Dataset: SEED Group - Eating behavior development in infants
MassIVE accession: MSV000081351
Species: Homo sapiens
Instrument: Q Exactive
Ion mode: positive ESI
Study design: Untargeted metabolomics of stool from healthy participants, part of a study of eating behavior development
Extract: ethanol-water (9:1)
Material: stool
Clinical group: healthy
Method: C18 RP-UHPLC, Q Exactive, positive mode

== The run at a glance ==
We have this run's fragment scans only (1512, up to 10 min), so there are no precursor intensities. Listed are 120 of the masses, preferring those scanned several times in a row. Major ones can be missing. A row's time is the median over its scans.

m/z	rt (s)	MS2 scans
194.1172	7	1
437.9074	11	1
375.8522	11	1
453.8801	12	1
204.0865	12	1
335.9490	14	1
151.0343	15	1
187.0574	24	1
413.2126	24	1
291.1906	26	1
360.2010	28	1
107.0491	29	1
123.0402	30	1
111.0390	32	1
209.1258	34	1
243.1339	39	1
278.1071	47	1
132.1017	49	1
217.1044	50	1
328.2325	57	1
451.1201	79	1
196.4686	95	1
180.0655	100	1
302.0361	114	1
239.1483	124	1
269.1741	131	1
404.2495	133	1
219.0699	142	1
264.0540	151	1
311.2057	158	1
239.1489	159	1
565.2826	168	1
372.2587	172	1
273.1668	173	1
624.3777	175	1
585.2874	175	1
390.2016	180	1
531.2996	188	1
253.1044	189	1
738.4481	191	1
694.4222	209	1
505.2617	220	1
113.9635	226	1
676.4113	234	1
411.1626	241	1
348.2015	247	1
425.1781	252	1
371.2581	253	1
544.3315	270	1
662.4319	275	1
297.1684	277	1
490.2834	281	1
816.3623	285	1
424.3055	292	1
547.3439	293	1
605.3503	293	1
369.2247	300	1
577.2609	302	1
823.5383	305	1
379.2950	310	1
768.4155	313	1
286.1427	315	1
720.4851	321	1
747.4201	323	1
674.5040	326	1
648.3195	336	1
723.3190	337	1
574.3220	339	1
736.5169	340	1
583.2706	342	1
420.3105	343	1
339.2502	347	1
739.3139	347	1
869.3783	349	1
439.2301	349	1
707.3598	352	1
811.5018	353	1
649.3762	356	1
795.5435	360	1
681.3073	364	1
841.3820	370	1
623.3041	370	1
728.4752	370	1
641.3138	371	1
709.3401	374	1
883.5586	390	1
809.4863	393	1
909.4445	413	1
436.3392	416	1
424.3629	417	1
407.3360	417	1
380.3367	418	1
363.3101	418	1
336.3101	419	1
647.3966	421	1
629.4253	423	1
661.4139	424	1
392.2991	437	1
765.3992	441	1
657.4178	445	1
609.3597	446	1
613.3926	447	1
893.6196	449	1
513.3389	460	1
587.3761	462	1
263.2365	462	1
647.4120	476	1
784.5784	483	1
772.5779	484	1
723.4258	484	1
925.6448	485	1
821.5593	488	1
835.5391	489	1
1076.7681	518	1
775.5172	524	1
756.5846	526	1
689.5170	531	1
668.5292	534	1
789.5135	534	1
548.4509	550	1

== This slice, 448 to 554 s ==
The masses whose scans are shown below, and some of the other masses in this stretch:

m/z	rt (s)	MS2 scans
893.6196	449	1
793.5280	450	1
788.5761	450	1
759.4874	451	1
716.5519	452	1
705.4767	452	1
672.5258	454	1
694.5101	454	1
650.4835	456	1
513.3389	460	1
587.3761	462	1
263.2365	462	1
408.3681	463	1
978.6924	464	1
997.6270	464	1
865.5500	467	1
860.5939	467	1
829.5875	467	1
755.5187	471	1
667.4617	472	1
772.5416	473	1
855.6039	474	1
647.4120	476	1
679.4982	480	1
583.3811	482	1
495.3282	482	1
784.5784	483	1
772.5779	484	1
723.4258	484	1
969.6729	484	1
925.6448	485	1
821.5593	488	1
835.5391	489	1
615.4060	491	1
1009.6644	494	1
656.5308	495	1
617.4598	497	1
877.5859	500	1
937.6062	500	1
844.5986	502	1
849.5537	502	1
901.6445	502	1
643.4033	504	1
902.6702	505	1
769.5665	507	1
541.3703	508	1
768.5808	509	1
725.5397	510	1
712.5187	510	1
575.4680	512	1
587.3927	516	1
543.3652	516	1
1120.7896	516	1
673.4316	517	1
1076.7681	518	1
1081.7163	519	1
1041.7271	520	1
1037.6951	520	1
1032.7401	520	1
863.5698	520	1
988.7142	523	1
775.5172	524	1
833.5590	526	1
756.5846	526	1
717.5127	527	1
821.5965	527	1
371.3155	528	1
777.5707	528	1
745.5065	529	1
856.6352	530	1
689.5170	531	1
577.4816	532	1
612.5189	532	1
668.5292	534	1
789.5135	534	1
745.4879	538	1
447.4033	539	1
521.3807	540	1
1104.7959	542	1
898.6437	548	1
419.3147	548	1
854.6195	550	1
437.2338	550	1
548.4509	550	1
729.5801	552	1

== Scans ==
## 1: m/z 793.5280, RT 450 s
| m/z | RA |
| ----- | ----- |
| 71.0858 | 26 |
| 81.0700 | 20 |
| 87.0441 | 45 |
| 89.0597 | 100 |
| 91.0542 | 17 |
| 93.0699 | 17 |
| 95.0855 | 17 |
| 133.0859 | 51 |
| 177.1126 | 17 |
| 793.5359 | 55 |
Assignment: By mass alone: 95.0855 C7H11+, 93.0699 C7H9+, 91.0542 C7H7+, 89.0597 C4H9O2+, 87.0441 C4H7O2+, 81.0700 C6H9+, 71.0858 C5H11+. Possible markers: 91.0542 (benzyl or tropylium), 89.0597 (polyethylene glycol unit).

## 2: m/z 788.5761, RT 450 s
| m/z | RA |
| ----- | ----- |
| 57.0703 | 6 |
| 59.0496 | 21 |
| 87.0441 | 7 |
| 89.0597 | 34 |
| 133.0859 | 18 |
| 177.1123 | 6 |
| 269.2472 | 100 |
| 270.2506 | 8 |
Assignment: Best ion formula, uncertain: C39H82NO14+.
Peak assignments:
57.0703 C4H9+
59.0496 C3H7O+
87.0441 C4H7O2+
89.0597 C4H9O2+
177.1123 C8H17O4+
269.2472 C17H33O2+
Ranked candidates for C39H78O14 [M+NH4]+:
CCCCCCCCCCCCCCC(=O)OCCOCCOCCOCCOCCOCCOCCOCCOCCOCCOCCOCCO: 0.47
other: 0.53

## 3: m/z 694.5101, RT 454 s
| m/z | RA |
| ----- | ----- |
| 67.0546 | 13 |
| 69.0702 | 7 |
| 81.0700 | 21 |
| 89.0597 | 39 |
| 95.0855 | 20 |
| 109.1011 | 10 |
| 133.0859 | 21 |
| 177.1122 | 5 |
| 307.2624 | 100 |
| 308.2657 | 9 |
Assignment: C36H72NO11+; most likely C36H68O11 as [M+NH4]+. No structure assigned.
Peak assignments:
67.0546 C5H7+
69.0702 C5H9+
81.0700 C6H9+
89.0597 C4H9O2+
95.0855 C7H11+
109.1011 C8H13+
177.1122 C8H17O4+
307.2624 C20H35O2+
Ranked candidates for C36H68O11 [M+NH4]+:
CCCCCC=CCC=CCCCCCCCC(=O)OCCOCCOCCOCCOCCOCCOCCOCCOCCO (in silico): 0.22
other: 0.78

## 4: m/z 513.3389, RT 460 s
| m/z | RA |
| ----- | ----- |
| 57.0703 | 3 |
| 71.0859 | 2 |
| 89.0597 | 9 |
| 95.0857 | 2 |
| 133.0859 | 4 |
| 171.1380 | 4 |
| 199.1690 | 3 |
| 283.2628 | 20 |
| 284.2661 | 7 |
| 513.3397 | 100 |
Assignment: Composition C26H50NaO8+; not identified further. This ion alone may not settle the call.
Peak assignments:
57.0703 C4H9+
71.0859 C5H11+
89.0597 C4H9O2+
95.0857 C7H11+
171.1380 C10H19O2+
199.1690 C12H23O2+
283.2628 C18H35O2+
513.3397 C26H50NaO8+ precursor

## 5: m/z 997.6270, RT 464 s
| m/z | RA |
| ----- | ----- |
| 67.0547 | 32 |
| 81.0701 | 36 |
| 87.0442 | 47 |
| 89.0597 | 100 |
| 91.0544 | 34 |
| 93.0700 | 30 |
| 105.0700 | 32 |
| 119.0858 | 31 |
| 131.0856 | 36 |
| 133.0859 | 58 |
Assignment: By mass alone: 131.0856 C10H11+, 119.0858 C9H11+, 105.0700 C8H9+, 93.0700 C7H9+, 91.0544 C7H7+, 89.0597 C4H9O2+, 87.0442 C4H7O2+, 81.0701 C6H9+, 67.0547 C5H7+. Possible markers: 91.0544 (benzyl or tropylium), 89.0597 (polyethylene glycol unit).

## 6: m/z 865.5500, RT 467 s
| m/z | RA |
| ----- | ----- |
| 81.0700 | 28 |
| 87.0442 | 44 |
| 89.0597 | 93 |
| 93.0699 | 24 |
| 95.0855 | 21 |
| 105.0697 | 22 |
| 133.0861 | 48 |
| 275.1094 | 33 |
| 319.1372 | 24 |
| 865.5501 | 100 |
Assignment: C42H82NaO16+; most likely C42H82O16 as [M+Na]+. No structure assigned. This ion alone may not settle the call.
Peak assignments:
81.0700 C6H9+
87.0442 C4H7O2+
89.0597 C4H9O2+
93.0699 C7H9+
95.0855 C7H11+
105.0697 C8H9+
275.1094 C10H20NaO7+
865.5501 C42H82NaO16+ precursor

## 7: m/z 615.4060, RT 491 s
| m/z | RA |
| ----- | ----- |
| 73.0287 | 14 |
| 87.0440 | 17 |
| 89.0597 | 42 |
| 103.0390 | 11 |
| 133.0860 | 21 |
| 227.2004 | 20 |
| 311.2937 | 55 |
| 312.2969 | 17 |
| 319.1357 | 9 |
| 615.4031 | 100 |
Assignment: By mass alone: 103.0390 C4H7O3+, 89.0597 C4H9O2+, 87.0440 C4H7O2+, 73.0287 C3H5O2+. Possible markers: 89.0597 (polyethylene glycol unit).

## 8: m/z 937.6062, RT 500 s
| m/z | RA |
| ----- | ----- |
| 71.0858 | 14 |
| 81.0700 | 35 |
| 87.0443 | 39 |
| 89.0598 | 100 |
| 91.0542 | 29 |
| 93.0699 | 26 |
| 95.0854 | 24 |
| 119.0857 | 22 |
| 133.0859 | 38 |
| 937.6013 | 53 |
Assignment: C46H90NaO17+; most likely C46H90O17 as [M+Na]+. No structure assigned. This ion alone may not settle the call.
Peak assignments:
71.0858 C5H11+
81.0700 C6H9+
87.0443 C4H7O2+
89.0598 C4H9O2+
91.0542 C7H7+
93.0699 C7H9+
95.0854 C7H11+
119.0857 C9H11+
937.6013 C46H90NaO17+ precursor

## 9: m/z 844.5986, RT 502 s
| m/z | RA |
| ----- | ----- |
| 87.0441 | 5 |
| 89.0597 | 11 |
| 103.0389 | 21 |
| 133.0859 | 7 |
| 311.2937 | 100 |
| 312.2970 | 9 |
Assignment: Tentatively CCCCCCCCCCCCCCCCCC(=O)OCCOCCOCCOCCOCCOCCOCCOCCOCCOCCOCCOCC(=O)O or a related isomer (C42H82O15, [M+NH4]+).
Peak assignments:
87.0441 C4H7O2+
89.0597 C4H9O2+
103.0389 C4H7O3+
311.2937 C20H39O2+

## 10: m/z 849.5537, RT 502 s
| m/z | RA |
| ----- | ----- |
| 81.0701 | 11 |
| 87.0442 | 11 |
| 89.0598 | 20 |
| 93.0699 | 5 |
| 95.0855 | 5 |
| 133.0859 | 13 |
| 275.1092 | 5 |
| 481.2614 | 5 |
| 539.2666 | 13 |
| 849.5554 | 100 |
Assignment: Elutes with scan 9, and the two masses fit one molecule, C42H82O15, as [M+NH4]+ there and [M+Na]+ here. That would make the ion C42H82NaO15+.
Peak assignments:
81.0701 C6H9+
87.0442 C4H7O2+
89.0598 C4H9O2+
93.0699 C7H9+
95.0855 C7H11+
275.1092 C10H20NaO7+
481.2614 C20H42NaO11+
849.5554 C42H82NaO15+ precursor
Ranked candidates for C42H82O15 [M+Na]+:
CCCCCCCCCCCCCCCCCC(=O)OCCOCCOCCOCCOCCOCCOCCOCCOCCOCCOCCOCC(=O)O: 0.49
other: 0.51

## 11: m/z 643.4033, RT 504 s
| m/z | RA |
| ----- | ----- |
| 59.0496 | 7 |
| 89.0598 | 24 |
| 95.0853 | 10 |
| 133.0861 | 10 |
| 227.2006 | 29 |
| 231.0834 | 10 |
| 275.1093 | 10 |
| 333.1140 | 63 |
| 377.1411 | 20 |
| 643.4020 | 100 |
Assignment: By mass alone: 95.0853 C7H11+, 89.0598 C4H9O2+, 59.0496 C3H7O+. Possible markers: 89.0598 (polyethylene glycol unit).

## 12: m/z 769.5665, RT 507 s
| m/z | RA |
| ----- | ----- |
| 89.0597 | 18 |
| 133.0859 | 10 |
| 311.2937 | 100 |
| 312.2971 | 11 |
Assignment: Tentatively CCCCCCCCCCCCCCCCCC(=O)OCCOCCOCCOCCOCCOCCOCCOCCOCCOCCOCCO or a related isomer (C40H80O13, [M+H]+).
Peak assignments:
89.0597 C4H9O2+
311.2937 C20H39O2+

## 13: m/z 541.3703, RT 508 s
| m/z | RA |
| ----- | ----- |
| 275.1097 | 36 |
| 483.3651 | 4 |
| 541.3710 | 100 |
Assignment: Likely CCCCCCCCCCCCCCCCCC(=O)OCCOCCOCCOCCOCC(=O)O or a close isomer (C28H54O8, [M+Na]+).
Peak assignments:
275.1097 C10H20NaO7+
483.3651 C26H52NaO6+ (C2H2O2 lost)
541.3710 C28H54NaO8+ precursor

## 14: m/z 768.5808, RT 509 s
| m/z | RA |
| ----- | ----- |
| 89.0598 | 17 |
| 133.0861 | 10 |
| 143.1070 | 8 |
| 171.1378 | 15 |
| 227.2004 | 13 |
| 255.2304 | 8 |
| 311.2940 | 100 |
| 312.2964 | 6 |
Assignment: By mass alone: 143.1070 C8H15O2+, 89.0598 C4H9O2+. Possible markers: 89.0598 (polyethylene glycol unit).

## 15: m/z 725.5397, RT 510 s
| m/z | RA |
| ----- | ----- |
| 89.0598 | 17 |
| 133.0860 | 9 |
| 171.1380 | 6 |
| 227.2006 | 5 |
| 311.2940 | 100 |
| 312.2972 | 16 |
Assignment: Tentatively CCCCCCCCCCCCCCCCCC(=O)OCCOCCOCCOCCOCCOCCOCCOCCOCCOCCO or a related isomer (C38H76O12, [M+H]+).
Peak assignments:
89.0598 C4H9O2+
171.1380 C10H19O2+
227.2006 C14H27O2+
311.2940 C20H39O2+

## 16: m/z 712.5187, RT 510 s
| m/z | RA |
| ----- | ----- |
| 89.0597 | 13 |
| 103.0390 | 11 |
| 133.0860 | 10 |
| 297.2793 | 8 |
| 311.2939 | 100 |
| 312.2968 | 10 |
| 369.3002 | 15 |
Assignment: Likely CCCCCCCCCCCCCCCCCC(=O)OCCOCCOCCOCCOCCOCCOCCOCCOCC(=O)O or a close isomer (C36H70O12, [M+NH4]+). Likely class: Carboxylic acids and derivatives.
Peak assignments:
89.0597 C4H9O2+
103.0390 C4H7O3+
297.2793 C19H37O2+
311.2939 C20H39O2+
369.3002 C22H41O4+

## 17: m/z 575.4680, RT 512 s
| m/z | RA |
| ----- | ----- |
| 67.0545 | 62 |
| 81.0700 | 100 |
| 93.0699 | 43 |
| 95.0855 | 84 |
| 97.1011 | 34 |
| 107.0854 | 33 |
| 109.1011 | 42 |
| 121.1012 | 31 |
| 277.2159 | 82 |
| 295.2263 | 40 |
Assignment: Best ion formula, uncertain: C36H63O5+.
Peak assignments:
67.0545 C5H7+
81.0700 C6H9+
93.0699 C7H9+
95.0855 C7H11+
97.1011 C7H13+
107.0854 C8H11+
109.1011 C8H13+
121.1012 C9H13+
277.2159 C18H29O2+
295.2263 C18H31O3+

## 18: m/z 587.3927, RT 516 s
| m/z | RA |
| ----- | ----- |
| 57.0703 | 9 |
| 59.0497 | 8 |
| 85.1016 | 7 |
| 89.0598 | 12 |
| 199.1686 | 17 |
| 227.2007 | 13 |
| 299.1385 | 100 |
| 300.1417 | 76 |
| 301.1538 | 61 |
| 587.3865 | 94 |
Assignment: By mass alone: 89.0598 C4H9O2+, 85.1016 C6H13+, 59.0497 C3H7O+, 57.0703 C4H9+.

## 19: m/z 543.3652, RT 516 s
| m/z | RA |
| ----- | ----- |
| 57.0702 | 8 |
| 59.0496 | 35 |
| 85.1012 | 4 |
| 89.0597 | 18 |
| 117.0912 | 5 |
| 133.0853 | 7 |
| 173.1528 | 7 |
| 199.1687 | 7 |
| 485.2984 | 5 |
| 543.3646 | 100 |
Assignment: By mass alone: 117.0912 C6H13O2+, 89.0597 C4H9O2+, 85.1012 C6H13+, 59.0496 C3H7O+, 57.0702 C4H9+. Possible markers: 89.0597 (polyethylene glycol unit).

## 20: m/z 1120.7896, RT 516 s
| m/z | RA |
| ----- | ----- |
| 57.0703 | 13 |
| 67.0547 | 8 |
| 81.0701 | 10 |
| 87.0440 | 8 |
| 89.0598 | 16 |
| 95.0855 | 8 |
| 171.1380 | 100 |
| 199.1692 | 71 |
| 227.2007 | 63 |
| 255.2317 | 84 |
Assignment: By mass alone: 171.1380 C10H19O2+, 95.0855 C7H11+, 89.0598 C4H9O2+, 87.0440 C4H7O2+, 81.0701 C6H9+, 67.0547 C5H7+, 57.0703 C4H9+. Possible markers: 89.0598 (polyethylene glycol unit).

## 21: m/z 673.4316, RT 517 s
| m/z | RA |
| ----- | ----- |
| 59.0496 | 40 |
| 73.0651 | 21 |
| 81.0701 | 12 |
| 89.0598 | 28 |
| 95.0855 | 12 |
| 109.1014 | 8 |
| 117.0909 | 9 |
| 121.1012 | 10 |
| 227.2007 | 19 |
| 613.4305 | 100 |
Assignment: By mass alone: 121.1012 C9H13+, 109.1014 C8H13+, 95.0855 C7H11+, 89.0598 C4H9O2+, 81.0701 C6H9+, 73.0651 C4H9O+, 59.0496 C3H7O+. Possible markers: 89.0598 (polyethylene glycol unit).

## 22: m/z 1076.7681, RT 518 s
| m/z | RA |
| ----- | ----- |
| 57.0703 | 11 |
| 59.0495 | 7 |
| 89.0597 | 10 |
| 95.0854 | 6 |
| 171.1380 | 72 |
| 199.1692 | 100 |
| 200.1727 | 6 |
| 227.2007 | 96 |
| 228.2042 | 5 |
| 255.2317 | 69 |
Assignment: By mass alone: 171.1380 C10H19O2+, 95.0854 C7H11+, 89.0597 C4H9O2+, 59.0495 C3H7O+, 57.0703 C4H9+.

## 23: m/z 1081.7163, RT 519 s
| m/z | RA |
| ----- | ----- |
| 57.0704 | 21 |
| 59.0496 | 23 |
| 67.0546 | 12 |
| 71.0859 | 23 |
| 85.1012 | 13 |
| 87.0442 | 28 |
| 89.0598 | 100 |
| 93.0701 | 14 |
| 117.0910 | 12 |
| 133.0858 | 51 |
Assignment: By mass alone: 117.0910 C6H13O2+, 93.0701 C7H9+, 89.0598 C4H9O2+, 87.0442 C4H7O2+, 85.1012 C6H13+, 71.0859 C5H11+, 67.0546 C5H7+, 59.0496 C3H7O+, 57.0704 C4H9+. Possible markers: 89.0598 (polyethylene glycol unit).

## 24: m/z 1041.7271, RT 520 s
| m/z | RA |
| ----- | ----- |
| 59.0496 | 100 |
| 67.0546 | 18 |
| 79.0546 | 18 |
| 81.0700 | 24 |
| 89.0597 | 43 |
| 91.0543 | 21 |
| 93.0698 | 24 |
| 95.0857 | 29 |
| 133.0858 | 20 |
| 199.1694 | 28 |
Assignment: Best ion formula, uncertain: C52H106NaO18+. This ion alone may not settle the call.
Peak assignments:
59.0496 C3H7O+
67.0546 C5H7+
79.0546 C6H7+
81.0700 C6H9+
89.0597 C4H9O2+
91.0543 C7H7+
93.0698 C7H9+
95.0857 C7H11+
199.1694 C12H23O2+

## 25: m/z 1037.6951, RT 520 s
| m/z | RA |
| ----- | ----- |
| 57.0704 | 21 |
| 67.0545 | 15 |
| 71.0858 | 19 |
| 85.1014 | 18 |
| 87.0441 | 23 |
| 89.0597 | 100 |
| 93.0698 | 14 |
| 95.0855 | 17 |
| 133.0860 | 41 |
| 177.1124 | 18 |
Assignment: By mass alone: 95.0855 C7H11+, 93.0698 C7H9+, 89.0597 C4H9O2+, 87.0441 C4H7O2+, 85.1014 C6H13+, 71.0858 C5H11+, 67.0545 C5H7+, 57.0704 C4H9+. Possible markers: 89.0597 (polyethylene glycol unit).

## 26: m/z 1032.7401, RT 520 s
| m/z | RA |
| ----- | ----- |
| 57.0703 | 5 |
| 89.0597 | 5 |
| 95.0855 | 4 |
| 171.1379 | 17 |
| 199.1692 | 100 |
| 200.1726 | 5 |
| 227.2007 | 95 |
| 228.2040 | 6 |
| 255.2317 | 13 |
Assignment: By mass alone: 171.1379 C10H19O2+, 89.0597 C4H9O2+.

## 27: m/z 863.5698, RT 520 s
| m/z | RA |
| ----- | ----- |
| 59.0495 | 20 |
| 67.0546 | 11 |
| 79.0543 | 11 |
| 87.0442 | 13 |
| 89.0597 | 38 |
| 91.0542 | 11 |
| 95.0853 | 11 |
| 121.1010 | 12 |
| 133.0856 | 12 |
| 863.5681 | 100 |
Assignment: By mass alone: 121.1010 C9H13+, 95.0853 C7H11+, 91.0542 C7H7+, 89.0597 C4H9O2+, 87.0442 C4H7O2+, 79.0543 C6H7+, 67.0546 C5H7+, 59.0495 C3H7O+. Possible markers: 91.0542 (benzyl or tropylium), 89.0597 (polyethylene glycol unit).

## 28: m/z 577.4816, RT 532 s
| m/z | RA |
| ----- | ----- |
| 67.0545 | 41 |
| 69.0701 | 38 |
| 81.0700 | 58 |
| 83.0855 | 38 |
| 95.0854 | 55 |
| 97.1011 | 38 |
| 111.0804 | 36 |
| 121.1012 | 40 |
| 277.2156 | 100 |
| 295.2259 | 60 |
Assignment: Best ion formula, uncertain: C36H65O5+.
Peak assignments:
67.0545 C5H7+
69.0701 C5H9+
81.0700 C6H9+
83.0855 C6H11+
95.0854 C7H11+
97.1011 C7H13+
111.0804 C7H11O+
121.1012 C9H13+
277.2156 C18H29O2+
295.2259 C18H31O3+

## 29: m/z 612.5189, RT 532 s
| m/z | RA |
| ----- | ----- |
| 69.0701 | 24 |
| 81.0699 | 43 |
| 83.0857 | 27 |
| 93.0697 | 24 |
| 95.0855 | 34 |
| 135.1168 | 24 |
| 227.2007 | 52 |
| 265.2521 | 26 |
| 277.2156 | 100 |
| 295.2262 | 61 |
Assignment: Probably FA 36:3;O4, C36H66O6, as [M+NH4]+. A better scan would help confirm this.
Peak assignments:
69.0701 C5H9+
81.0699 C6H9+
83.0857 C6H11+
93.0697 C7H9+
95.0855 C7H11+
135.1168 C10H15+
227.2007 C14H27O2+
265.2521 C18H33O+
277.2156 C18H29O2+
295.2262 C18H31O3+

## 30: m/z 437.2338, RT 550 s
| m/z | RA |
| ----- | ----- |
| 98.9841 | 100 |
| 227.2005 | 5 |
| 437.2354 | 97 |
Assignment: Tentatively Nonaethylene glycol, OCCOCCOCCOCCOCCOCCOCCOCCOCCO (C18H38O10, [M+Na]+). This ion alone may not settle the call.
Peak assignments:
227.2005 C14H27O2+
437.2354 C18H38NaO10+ precursor

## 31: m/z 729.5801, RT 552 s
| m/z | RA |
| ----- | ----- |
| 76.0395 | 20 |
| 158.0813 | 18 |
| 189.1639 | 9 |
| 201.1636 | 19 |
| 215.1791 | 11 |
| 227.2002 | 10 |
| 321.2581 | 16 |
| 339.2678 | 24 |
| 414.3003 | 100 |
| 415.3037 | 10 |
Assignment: C44H77N2O6+; most likely C44H73NO6 as [M+NH4]+. No structure assigned.
Peak assignments:
76.0395 C2H6NO2+
158.0813 C7H12NO3+
189.1639 C14H21+
201.1636 C15H21+
215.1791 C16H23+
227.2002 C14H27O2+
321.2581 C24H33+
339.2678 C24H35O+
414.3003 C26H40NO3+
Ranked candidates for C44H73NO6 [M+NH4]+:
CCCCCC=CCC=CCCCCCCCC(=O)OC1CCC2(C)C(CCC3C2CC(O)C2(C)C(C(C)CCC(=O)NCC(=O)O)CCC32)C1: 0.21
CCCCCC=CCC=CCCCCCCCC(=O)OC1CCC2(C)C(C1)CC(O)C1C2CCC2(C)C(C(C)CCC(=O)NCC(=O)O)CCC12 (in silico): 0.06
other: 0.73

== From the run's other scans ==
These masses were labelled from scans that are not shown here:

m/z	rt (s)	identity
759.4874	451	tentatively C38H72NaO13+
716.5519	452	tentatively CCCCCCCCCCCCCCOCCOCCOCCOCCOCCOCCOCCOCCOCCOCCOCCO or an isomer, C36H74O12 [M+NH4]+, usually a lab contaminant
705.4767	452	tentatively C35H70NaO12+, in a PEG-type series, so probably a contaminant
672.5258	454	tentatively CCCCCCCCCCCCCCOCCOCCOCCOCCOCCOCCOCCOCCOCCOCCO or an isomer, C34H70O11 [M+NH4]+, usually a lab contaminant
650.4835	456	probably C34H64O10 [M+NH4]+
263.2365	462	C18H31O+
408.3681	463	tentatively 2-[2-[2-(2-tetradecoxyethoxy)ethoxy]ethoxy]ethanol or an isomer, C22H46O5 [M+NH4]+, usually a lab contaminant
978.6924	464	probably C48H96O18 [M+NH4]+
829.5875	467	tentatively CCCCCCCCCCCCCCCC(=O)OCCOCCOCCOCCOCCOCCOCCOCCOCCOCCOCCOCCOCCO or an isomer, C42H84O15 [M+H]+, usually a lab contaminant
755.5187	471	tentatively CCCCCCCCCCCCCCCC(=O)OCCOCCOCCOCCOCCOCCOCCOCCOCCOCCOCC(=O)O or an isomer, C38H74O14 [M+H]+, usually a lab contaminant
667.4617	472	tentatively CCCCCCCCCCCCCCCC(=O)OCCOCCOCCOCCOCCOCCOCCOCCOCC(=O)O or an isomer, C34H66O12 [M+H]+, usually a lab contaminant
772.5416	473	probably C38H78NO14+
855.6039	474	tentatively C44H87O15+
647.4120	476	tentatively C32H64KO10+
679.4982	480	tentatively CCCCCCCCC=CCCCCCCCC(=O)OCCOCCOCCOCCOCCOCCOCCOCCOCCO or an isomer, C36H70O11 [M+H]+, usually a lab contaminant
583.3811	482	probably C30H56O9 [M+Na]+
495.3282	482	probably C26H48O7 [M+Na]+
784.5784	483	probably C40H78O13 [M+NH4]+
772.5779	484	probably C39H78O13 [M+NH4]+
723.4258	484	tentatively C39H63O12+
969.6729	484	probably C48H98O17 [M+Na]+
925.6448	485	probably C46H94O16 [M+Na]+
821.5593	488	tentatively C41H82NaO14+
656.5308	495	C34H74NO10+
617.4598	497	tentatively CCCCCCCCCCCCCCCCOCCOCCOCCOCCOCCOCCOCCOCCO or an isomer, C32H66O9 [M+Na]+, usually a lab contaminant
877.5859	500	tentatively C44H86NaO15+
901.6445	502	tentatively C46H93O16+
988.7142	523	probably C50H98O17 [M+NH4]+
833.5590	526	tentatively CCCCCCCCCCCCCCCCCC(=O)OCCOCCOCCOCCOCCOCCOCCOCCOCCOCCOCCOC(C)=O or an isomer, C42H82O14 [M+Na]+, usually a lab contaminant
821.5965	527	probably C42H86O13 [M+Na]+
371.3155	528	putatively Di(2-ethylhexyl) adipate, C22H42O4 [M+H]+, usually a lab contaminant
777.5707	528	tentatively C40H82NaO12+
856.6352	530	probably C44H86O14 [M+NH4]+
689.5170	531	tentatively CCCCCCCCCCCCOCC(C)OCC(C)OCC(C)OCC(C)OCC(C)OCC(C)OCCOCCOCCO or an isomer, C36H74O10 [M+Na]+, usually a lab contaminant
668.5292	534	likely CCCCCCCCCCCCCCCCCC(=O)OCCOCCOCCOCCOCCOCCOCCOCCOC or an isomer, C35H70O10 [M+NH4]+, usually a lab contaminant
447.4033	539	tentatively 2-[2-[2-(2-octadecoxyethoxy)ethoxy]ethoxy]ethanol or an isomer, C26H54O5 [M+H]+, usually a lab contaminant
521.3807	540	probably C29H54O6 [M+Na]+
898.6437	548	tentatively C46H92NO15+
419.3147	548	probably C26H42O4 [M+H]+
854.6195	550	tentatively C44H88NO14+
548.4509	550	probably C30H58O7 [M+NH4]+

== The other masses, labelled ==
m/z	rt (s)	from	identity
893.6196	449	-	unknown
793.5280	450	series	probably a PEG-type polymer or detergent, in a series 44.026 Da apart in neutral mass
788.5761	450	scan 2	tentatively C39H82NO14+
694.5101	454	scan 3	probably C36H68O11 [M+NH4]+
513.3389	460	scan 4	probably C26H50NaO8+
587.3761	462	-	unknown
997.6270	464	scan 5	unknown
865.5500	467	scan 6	probably C42H82O16 [M+Na]+
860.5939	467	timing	probably [M+NH4]+ of the molecule that gives 865.5500 (C42H82O16)
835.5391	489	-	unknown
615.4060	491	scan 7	unknown
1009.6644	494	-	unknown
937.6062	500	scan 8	probably C46H90O17 [M+Na]+
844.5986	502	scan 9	tentatively CCCCCCCCCCCCCCCCCC(=O)OCCOCCOCCOCCOCCOCCOCCOCCOCCOCCOCCOCC(=O)O or an isomer, C42H82O15 [M+NH4]+, usually a lab contaminant
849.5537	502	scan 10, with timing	probably [M+Na]+ of the molecule that gives 844.5986 (C42H82O15), usually a lab contaminant
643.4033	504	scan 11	unknown
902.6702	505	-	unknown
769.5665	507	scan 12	tentatively CCCCCCCCCCCCCCCCCC(=O)OCCOCCOCCOCCOCCOCCOCCOCCOCCOCCOCCO or an isomer, C40H80O13 [M+H]+, usually a lab contaminant
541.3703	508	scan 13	likely CCCCCCCCCCCCCCCCCC(=O)OCCOCCOCCOCCOCC(=O)O or an isomer, C28H54O8 [M+Na]+, usually a lab contaminant
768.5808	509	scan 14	unknown
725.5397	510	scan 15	tentatively CCCCCCCCCCCCCCCCCC(=O)OCCOCCOCCOCCOCCOCCOCCOCCOCCOCCO or an isomer, C38H76O12 [M+H]+, usually a lab contaminant
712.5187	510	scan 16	likely CCCCCCCCCCCCCCCCCC(=O)OCCOCCOCCOCCOCCOCCOCCOCCOCC(=O)O or an isomer, C36H70O12 [M+NH4]+, usually a lab contaminant
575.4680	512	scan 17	tentatively C36H63O5+
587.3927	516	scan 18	unknown
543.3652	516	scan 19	unknown
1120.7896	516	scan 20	unknown
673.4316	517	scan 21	unknown
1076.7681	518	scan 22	unknown
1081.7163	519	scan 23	unknown
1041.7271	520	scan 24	tentatively C52H106NaO18+
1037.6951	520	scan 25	unknown
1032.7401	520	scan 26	unknown
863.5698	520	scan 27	unknown
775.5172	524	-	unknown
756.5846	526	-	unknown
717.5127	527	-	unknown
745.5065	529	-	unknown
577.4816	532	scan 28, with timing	probably [M+H-H2O]+ of the molecule that gives 612.5189 (likely FA 36:3;O4)
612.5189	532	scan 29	likely FA 36:3;O4, C36H66O6 [M+NH4]+
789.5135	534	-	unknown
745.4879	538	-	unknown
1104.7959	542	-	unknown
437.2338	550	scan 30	tentatively Nonaethylene glycol, C18H38O10 [M+Na]+, usually a lab contaminant
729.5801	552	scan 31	probably C44H73NO6 [M+NH4]+

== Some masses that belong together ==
- At 467 s, 2 masses probably come from one molecule, C42H82O16: 865.5500 [M+Na]+ and 860.5939 [M+NH4]+.
- At 502 s, 2 masses probably come from one molecule, tentatively CCCCCCCCCCCCCCCCCC(=O)OCCOCCOCCOCCOCCOCCOCCOCCOCCOCCOCCOCC(=O)O or an isomer (C42H82O15), usually a lab contaminant: 844.5986 [M+NH4]+ and 849.5537 [M+Na]+.
- At 532 s, 2 masses probably come from one molecule, likely FA 36:3;O4 (C36H66O6): 612.5189 [M+NH4]+ and 577.4816 [M+H-H2O]+.